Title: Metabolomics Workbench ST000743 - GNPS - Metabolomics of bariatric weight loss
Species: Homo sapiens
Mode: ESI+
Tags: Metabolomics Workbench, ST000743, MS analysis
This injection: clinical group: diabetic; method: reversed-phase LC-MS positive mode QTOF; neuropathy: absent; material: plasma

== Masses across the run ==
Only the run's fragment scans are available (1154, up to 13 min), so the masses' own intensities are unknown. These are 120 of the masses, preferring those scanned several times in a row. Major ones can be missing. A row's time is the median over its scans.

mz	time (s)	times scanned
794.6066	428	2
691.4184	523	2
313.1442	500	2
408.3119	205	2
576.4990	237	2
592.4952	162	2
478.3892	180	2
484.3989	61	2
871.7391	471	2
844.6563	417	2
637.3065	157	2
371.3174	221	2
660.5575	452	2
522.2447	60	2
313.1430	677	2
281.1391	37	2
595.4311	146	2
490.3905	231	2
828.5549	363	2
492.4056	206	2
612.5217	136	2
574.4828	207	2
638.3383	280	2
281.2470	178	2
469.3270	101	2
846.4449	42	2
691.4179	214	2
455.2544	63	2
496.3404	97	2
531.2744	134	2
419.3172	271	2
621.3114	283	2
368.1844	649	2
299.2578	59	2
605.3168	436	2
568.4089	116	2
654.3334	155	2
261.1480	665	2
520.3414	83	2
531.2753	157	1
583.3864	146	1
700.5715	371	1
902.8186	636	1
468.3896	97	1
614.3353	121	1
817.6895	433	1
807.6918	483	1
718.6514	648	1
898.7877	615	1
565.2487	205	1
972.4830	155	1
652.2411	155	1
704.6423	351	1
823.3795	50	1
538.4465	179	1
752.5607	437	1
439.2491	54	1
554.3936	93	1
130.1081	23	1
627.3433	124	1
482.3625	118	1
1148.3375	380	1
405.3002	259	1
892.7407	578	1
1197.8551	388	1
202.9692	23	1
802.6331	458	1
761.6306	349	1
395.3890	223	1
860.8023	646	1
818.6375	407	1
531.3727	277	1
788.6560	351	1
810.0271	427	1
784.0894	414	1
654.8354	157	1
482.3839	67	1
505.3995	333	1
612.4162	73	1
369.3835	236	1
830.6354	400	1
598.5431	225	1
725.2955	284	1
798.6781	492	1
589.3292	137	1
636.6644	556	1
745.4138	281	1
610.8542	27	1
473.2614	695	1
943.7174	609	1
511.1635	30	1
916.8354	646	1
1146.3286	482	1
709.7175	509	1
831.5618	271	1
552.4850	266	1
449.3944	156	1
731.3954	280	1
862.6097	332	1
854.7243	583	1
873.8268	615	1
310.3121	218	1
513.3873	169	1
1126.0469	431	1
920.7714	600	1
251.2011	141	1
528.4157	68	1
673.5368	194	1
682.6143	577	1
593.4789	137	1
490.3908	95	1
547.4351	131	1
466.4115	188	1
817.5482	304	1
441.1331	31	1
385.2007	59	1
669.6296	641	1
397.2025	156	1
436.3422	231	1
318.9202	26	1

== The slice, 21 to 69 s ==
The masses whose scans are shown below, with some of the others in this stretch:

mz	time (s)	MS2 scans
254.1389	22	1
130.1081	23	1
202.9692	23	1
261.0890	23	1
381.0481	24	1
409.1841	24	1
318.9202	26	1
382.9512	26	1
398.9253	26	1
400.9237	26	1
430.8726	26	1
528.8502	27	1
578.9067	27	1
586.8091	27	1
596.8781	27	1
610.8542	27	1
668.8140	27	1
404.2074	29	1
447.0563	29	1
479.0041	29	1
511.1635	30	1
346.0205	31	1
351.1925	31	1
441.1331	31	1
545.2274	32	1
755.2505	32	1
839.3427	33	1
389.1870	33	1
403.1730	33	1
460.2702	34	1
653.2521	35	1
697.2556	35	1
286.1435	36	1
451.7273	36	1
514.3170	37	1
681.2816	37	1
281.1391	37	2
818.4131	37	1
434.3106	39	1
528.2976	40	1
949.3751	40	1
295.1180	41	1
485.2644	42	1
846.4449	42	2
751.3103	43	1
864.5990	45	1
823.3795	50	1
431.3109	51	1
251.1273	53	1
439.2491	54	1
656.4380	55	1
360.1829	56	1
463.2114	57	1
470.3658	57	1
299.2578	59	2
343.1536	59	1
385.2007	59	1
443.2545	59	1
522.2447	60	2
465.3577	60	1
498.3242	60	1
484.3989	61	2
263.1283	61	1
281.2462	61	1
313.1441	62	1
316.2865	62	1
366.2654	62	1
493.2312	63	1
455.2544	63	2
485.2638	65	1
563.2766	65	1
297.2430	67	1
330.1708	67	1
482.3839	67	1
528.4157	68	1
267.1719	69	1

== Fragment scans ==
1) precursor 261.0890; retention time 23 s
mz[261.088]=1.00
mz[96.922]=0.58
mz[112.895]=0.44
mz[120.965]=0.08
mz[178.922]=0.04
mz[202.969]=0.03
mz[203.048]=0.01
Reads as inorganic or metal-containing ion. Estimated probability 0.80.

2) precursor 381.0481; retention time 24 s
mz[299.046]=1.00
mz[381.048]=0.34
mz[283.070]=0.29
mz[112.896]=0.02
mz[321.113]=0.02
Neutral losses: H3PO4 to 283.070. Candidate ion formulas, none certain: C11H20NaO9P2+ 0.21.

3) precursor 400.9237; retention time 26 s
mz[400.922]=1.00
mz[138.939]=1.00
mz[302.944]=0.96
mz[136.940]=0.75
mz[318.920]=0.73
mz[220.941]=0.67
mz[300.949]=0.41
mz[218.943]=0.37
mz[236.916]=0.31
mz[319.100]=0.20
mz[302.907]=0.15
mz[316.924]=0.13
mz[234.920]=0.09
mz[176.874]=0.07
Reads as inorganic or metal-containing ion. Estimated probability 0.80.

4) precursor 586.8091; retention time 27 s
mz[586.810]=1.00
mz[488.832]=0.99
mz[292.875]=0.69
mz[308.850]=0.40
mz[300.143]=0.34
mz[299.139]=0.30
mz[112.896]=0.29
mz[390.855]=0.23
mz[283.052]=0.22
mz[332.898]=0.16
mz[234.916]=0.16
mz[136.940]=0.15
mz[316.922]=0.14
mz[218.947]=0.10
Reads as inorganic or metal-containing ion. Estimated probability 0.80.

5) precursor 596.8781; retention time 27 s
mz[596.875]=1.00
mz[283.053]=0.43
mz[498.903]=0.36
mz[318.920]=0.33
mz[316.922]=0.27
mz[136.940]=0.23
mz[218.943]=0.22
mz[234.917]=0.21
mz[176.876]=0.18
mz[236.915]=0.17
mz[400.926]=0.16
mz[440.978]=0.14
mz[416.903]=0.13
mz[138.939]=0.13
Reads as inorganic or metal-containing ion. Estimated probability 0.80.

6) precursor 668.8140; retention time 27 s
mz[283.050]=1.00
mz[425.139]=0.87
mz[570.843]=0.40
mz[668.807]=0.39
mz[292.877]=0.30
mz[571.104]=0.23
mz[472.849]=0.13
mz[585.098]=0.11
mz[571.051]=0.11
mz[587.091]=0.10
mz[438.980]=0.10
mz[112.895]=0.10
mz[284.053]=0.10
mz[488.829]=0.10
Reads as inorganic or metal-containing ion. A better scan would help confirm this. Estimated probability 0.60.

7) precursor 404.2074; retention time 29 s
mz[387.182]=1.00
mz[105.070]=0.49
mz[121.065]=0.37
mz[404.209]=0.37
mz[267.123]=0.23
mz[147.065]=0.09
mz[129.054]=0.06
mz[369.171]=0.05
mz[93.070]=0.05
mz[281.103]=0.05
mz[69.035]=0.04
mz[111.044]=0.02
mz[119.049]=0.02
Ion C22H30NO6+, likely [M+NH4]+ of C22H26O6; structure open. Estimated probability 0.99.
Chance of each structure for C22H26O6 [M+NH4]+: 47% Cc1ccc(C2OC3COC(c4ccc(C)cc4)OC3C(C(O)CO)O2)cc1; 6% Cc1cccc(C2OC3COC(c4cccc(C)c4)OC3C(C(O)CO)O2)c1; 5% Cc1ccccc1C1OC2COC(c3ccccc3C)OC2C(C(O)CO)O1; 4% Cc1ccc(C2OCC(C3OC(c4ccc(C)cc4)OC3C(O)CO)O2)cc1; 38% not listed
Fragment ions: 93.070 C7H9+; 105.070 C8H9+; 121.065 C8H9O+; 129.054 C6H9O3+; 147.065 C6H11O4+; 267.123 C14H19O5+ (C8H11NO lost); 281.103 C14H17O6+ (C8H13N lost); 369.171 C22H25O5+ (H2O + NH3 lost); 387.182 C22H27O6+ (NH3 lost); 404.209 precursor

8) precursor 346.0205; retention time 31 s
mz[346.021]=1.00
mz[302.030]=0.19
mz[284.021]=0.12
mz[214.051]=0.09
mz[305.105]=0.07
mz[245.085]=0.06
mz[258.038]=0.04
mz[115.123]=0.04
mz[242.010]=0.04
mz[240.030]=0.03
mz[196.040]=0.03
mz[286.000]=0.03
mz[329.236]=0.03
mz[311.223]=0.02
Neutral losses: CO2 to 302.030, C2H4O2 to 286.000. Fragments with one fitting formula: 115.123 C6H15N2+. Candidate ion formulas, none certain: C10H13NNaO9S+ 0.14.

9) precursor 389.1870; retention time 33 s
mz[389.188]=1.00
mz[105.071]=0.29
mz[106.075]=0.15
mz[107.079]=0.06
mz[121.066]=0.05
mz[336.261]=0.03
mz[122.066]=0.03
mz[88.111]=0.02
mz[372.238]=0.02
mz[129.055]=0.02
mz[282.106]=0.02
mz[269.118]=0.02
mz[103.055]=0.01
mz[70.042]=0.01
Fragments with one fitting formula: 129.055 C6H9O3+, 105.071 C8H9+, 103.055 C8H7+, 88.111 C5H14N+.

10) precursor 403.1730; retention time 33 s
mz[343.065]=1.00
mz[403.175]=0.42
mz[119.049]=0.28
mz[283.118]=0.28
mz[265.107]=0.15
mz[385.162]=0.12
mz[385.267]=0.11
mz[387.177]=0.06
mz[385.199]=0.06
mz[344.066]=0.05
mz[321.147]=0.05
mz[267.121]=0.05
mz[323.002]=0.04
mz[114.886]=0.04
Tentative composition C22H27O7+. A better scan would help confirm this.

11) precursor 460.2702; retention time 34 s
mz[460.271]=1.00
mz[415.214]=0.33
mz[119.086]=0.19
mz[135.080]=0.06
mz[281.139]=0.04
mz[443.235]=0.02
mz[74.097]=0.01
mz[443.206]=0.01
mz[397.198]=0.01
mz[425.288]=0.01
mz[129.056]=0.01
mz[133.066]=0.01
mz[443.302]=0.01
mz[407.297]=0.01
Tentative composition C26H38NO6+. Estimated probability 0.59.
Fragment ions: 74.097 C4H12N+; 119.086 C9H11+; 135.080 C9H11O+; 281.139 C15H21O5+ (C11H17NO lost); 415.214 C24H31O6+ (C2H7N lost); 460.271 precursor

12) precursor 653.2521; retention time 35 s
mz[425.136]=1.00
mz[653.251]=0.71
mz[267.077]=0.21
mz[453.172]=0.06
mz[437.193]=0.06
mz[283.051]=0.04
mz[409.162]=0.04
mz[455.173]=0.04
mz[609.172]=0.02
Candidate ion formulas, none certain: C25H41N4O16+ 0.17.

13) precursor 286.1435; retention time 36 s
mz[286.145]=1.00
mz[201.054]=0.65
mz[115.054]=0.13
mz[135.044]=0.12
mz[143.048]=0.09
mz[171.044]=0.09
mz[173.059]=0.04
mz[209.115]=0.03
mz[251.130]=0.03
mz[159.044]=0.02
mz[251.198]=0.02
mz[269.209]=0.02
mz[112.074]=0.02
[M+H]+ of Piperine (C17H19NO3); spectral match. O=C(C=CC=Cc1ccc2c(c1)OCO2)N1CCCCC1.
Fragment ions: 115.054 C9H7+ (C8H13NO3 lost); 135.044 C8H7O2+ (C9H13NO lost); 143.048 C10H7O+ (C7H13NO2 lost); 159.044 C10H7O2+ (C7H13NO lost); 171.044 C11H7O2+ (C6H13NO lost); 173.059 C11H9O2+ from *C=CC=Cc1ccc2c(c1)OCO2; 201.054 C12H9O3+ from *C(=O)C=CC=Cc1ccc2c(c1)OCO2; 286.145 precursor

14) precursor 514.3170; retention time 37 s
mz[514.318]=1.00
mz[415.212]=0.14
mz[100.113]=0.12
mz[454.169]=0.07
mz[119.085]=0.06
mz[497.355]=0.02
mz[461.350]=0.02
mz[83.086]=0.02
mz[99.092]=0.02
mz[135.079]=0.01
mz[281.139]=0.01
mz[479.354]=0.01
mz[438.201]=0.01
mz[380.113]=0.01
Fragments with one fitting formula: 119.085 C9H11+, 100.113 C6H14N+, 99.092 C5H11N2+, 83.086 C6H11+.

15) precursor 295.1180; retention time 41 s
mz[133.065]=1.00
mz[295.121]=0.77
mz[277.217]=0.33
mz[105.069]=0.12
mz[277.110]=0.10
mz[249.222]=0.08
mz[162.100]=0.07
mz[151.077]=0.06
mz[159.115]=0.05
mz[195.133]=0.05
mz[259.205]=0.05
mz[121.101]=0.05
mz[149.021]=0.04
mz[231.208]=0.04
Neutral losses: C6H10O5 to 133.065. Fragments with one fitting formula: 105.069 C8H9+.

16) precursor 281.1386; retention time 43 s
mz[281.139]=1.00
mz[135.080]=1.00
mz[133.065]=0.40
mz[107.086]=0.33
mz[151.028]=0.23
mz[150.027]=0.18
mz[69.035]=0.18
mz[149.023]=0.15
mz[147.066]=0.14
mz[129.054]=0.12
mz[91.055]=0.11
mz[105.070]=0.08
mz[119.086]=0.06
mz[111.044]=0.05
Ion C15H21O5+, likely [M+H]+ of C15H20O5; structure open. Estimated probability 0.75.
Fragment ions: 91.055 C7H7+ (C8H14O5 lost); 105.070 C8H9+ (C7H12O5 lost); 107.086 C8H11+ (C7H10O5 lost); 111.044 C6H7O2+ (C9H14O3 lost); 119.086 C9H11+ (C6H10O5 lost); 129.054 C6H9O3+ (C9H12O2 lost); 133.065 C9H9O+ (C6H12O4 lost); 135.080 C9H11O+ (C6H10O4 lost); 147.066 C6H11O4+ (C9H10O lost); 149.023 C8H5O3+ (C7H16O2 lost); 281.139 precursor

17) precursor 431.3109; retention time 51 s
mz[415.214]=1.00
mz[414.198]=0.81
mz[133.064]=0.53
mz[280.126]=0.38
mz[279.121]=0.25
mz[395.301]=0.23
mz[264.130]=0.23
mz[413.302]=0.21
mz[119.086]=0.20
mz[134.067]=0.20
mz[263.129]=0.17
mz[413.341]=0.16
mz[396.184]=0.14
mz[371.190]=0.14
Neutral losses: H2O to 413.302. Fragments with one fitting formula: 119.086 C9H11+.

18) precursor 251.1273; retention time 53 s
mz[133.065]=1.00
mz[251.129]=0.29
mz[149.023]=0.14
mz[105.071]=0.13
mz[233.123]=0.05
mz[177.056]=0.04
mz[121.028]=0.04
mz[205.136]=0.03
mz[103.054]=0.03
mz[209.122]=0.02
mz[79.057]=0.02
Ion C14H19O4+, likely [M+H]+ of C14H18O4; structure open. Estimated probability 0.80.
Fragment ions: 133.065 C9H9O+ (C5H10O3 lost); 149.023 C8H5O3+ (C6H14O lost); 251.129 precursor

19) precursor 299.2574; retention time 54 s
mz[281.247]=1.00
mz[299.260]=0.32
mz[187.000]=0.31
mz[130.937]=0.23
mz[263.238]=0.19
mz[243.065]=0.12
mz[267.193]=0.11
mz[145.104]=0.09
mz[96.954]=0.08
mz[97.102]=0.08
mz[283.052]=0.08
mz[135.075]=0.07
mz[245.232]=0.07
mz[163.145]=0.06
Neutral losses: H2O to 281.247. Fragments with one fitting formula: 97.102 C7H13+.

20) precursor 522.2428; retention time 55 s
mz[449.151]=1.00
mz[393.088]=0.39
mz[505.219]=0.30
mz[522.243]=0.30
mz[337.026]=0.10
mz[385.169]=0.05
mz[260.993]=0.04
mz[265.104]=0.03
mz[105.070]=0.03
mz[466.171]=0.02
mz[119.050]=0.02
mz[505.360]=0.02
Candidate ion formulas, none certain: C29H36N3O4S+ 0.39.

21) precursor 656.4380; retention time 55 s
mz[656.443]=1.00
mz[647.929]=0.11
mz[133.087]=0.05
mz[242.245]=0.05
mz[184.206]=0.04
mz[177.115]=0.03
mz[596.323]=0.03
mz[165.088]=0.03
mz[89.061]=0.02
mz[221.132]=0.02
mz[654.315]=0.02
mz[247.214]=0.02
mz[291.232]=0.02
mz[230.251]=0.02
Fragments with one fitting formula: 133.087 C6H13O3+.

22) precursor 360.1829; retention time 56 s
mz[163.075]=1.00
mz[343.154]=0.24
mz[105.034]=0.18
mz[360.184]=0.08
[M+NH4]+ of C20H22O5; a weak lead is Di(propylene glycol) dibenzoate, CC(COCC(C)OC(=O)c1ccccc1)OC(=O)c1ccccc1 or something close to it. Estimated probability 0.58.
Chance of each structure for C20H22O5 [M+NH4]+: 36% Di(propylene glycol) dibenzoate, CC(COCC(C)OC(=O)c1ccccc1)OC(=O)c1ccccc1; 8% 3-(3-benzoyloxypropoxy)propyl benzoate, O=C(OCCCOCCCOC(=O)c1ccccc1)c1ccccc1; 4% 2-(2-benzoyloxypropoxy)propyl benzoate, CC(COC(=O)c1ccccc1)OCC(C)OC(=O)c1ccccc1; 3% 2-(1-benzoyloxypropan-2-yloxy)propyl benzoate, CC(COC(=O)c1ccccc1)OC(C)COC(=O)c1ccccc1; 49% not listed
Fragment ions: 105.034 C7H5O+; 163.075 C10H11O2+ (C10H15NO3 lost); 343.154 C20H23O5+ (NH3 lost); 360.184 precursor

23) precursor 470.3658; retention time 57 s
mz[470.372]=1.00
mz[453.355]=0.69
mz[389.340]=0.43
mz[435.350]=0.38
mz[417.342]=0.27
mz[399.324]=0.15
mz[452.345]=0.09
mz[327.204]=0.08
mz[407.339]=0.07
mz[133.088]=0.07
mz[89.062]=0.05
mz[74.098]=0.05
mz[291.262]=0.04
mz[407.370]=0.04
Tentative composition C23H52NO8+. A better scan would help confirm this.

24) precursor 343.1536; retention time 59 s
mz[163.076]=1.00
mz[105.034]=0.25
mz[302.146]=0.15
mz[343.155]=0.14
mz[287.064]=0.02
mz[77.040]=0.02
Tentatively Di(propylene glycol) dibenzoate, CC(COCC(C)OC(=O)c1ccccc1)OC(=O)c1ccccc1 (C20H22O5, [M+H]+). Estimated probability 0.69.
Chance of each structure for C20H22O5 [M+H]+: 69% Di(propylene glycol) dibenzoate, CC(COCC(C)OC(=O)c1ccccc1)OC(=O)c1ccccc1; 9% 2-(2-benzoyloxypropoxy)propyl benzoate, CC(COC(=O)c1ccccc1)OCC(C)OC(=O)c1ccccc1; 8% 3-(3-benzoyloxypropoxy)propyl benzoate, O=C(OCCCOCCCOC(=O)c1ccccc1)c1ccccc1; 8% 2-(1-benzoyloxypropan-2-yloxy)propyl benzoate, CC(COC(=O)c1ccccc1)OC(C)COC(=O)c1ccccc1; 6% not listed
Fragment ions: 105.034 C7H5O+; 163.076 C10H11O2+ (C10H12O3 lost); 343.155 precursor

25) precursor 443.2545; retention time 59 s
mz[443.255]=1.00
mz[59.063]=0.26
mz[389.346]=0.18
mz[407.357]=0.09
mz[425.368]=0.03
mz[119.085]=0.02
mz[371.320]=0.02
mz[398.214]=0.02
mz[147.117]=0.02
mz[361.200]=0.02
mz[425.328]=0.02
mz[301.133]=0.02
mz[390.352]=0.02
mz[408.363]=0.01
Fragments with one fitting formula: 147.117 C11H15+, 119.085 C9H11+.

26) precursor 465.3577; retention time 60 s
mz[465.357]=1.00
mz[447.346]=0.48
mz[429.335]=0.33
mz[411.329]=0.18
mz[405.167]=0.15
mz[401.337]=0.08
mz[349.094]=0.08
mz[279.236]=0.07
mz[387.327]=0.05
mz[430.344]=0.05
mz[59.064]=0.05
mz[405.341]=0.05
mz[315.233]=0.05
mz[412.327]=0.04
Neutral losses: H2O to 447.346, 2 H2O to 429.335. Candidate ion formulas, none certain: C28H49O5+ 0.94. If right, neutral C28H48O5, [M+H]+. Under C28H49O5+: peaks explained: 447.346 C28H47O4+, 429.335 C28H45O3+, 411.329 C28H43O2+, 387.327 C26H43O2+.

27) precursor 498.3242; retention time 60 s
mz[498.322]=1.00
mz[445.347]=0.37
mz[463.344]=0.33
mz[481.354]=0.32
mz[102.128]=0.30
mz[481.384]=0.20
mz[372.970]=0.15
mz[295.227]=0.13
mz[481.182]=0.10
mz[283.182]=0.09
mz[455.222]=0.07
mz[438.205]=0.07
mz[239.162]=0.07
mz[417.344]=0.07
Fragments with one fitting formula: 102.128 C6H16N+.

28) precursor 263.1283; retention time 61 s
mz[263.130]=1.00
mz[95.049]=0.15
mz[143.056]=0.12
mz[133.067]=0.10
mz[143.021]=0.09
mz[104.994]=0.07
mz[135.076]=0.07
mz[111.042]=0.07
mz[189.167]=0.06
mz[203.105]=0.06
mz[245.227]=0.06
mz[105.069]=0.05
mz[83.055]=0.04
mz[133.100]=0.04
Fragments with one fitting formula: 105.069 C8H9+.

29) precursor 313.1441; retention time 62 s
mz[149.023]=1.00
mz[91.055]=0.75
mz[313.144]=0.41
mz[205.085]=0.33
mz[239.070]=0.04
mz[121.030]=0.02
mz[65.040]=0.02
Likely Benzyl butyl phthalate, CCCCOC(=O)c1ccccc1C(=O)OCc1ccccc1 or a close isomer (C19H20O4, [M+H]+). Estimated probability 0.81. Class: Benzene and substituted derivatives.
Chance of each structure for C19H20O4 [M+H]+: 45% Benzyl butyl phthalate, CCCCOC(=O)c1ccccc1C(=O)OCc1ccccc1; 55% not listed
Fragment ions: 91.055 C7H7+; 149.023 C8H5O3+ (C11H16O lost); 205.085 C12H13O3+ (C7H8O lost); 239.070 C15H11O3+ (C4H10O lost); 313.144 precursor

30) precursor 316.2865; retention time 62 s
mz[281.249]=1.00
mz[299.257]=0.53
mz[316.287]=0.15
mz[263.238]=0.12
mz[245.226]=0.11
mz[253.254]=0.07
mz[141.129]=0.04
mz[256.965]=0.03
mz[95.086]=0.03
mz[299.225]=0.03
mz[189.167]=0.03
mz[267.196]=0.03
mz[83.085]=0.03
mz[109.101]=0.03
Ion C18H38NO3+, likely [M+NH4]+ of C18H34O3; structure open. Estimated probability 0.98. Class: Fatty Acyls.
Chance of each structure for C18H34O3 [M+NH4]+: 19% 10-Oxooctadecanoic acid, CCCCCCCCC(=O)CCCCCCCCC(=O)O; 13% FA 18:1+1O, CCCCCCCCC1OC1CCCCCCCC(=O)O; 10% 9-Oxooctadecanoic acid, CCCCCCCCCC(=O)CCCCCCCC(=O)O; 3% 8-oxo-octadecanoic acid, CCCCCCCCCCC(=O)CCCCCCC(=O)O; 3% 12-Oxooctadecanoic acid, CCCCCCC(=O)CCCCCCCCCCC(=O)O; 52% not listed
Fragment ions: 245.226 C18H29+; 253.254 C17H33O+ (CH5NO2 lost); 263.238 C18H31O+ (2 H2O + NH3 lost); 281.249 C18H33O2+ (H2O + NH3 lost); 299.257 C18H35O3+ (NH3 lost); 316.287 precursor

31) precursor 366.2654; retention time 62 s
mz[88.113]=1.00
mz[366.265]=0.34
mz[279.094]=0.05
Tentative composition C21H36NO4+. Estimated probability 0.85.
Fragment ions: 88.113 C5H14N+; 366.265 precursor

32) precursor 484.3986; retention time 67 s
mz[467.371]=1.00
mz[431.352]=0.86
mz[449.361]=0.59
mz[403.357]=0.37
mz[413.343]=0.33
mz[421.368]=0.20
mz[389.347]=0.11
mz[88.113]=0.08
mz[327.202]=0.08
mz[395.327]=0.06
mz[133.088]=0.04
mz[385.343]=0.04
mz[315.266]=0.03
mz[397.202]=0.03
Tentative composition C28H54NO5+. Estimated probability 0.69.
Fragment ions: 403.357 C27H47O2+; 413.343 C28H45O2+; 421.368 C27H49O3+ (CH5NO2 lost); 431.352 C28H47O3+ (2 H2O + NH3 lost); 449.361 C28H49O4+ (H2O + NH3 lost); 467.371 C28H51O5+ (NH3 lost)

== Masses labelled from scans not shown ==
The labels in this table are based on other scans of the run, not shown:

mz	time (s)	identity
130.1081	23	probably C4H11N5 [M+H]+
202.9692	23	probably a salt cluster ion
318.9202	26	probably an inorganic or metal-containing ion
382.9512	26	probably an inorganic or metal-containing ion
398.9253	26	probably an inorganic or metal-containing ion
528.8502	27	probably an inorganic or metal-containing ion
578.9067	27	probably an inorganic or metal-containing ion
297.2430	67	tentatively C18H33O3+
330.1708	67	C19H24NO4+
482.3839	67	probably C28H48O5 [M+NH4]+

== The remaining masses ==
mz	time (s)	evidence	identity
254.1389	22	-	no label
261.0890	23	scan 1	probably an inorganic or metal-containing ion
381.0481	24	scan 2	no label
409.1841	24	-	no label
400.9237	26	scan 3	probably an inorganic or metal-containing ion
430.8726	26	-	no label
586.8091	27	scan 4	probably an inorganic or metal-containing ion
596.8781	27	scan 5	probably an inorganic or metal-containing ion
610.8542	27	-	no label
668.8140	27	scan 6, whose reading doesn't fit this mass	no label
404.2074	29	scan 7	probably C22H26O6 [M+NH4]+
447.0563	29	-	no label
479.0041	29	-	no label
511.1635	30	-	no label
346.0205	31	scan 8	no label
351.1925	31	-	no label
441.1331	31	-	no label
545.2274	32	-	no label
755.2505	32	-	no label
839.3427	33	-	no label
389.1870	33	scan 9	no label
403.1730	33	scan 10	tentatively C22H27O7+
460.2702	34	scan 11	tentatively C26H38NO6+
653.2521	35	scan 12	no label
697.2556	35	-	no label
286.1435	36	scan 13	putatively Piperine, C17H19NO3 [M+H]+
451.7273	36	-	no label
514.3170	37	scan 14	no label
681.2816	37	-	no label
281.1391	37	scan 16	probably C15H20O5 [M+H]+
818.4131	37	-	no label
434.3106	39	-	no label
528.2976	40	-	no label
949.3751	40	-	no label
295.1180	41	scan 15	no label
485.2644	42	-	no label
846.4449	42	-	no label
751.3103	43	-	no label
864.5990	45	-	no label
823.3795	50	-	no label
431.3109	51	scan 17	no label
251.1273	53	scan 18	probably C14H18O4 [M+H]+
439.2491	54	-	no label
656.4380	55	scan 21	no label
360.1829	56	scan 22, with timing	probably [M+NH4]+ of the molecule that gives 343.1536 (tentatively Di(propylene glycol) dibenzoate), usually a lab contaminant
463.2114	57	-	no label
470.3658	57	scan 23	tentatively C23H52NO8+
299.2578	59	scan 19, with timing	probably [M+H]+ of the molecule that gives 316.2865 (C18H34O3)
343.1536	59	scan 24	tentatively Di(propylene glycol) dibenzoate, C20H22O5 [M+H]+, usually a lab contaminant
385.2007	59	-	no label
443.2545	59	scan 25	no label
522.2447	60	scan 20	no label
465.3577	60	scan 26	no label
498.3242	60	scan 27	no label
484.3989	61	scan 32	tentatively C28H54NO5+
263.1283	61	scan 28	no label
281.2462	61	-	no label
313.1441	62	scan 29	likely Benzyl butyl phthalate or an isomer, C19H20O4 [M+H]+, usually a lab contaminant
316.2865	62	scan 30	probably C18H34O3 [M+NH4]+
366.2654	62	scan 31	tentatively C21H36NO4+
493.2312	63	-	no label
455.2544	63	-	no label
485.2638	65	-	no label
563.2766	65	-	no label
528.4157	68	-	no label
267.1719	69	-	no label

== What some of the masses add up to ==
- At 59 s, 2 masses probably come from one molecule, tentatively Di(propylene glycol) dibenzoate (C20H22O5), usually a lab contaminant: 343.1536 [M+H]+ and 360.1829 [M+NH4]+.
- At 62 s, 2 masses probably come from one molecule, C18H34O3: 316.2865 [M+NH4]+ and 299.2578 [M+H]+.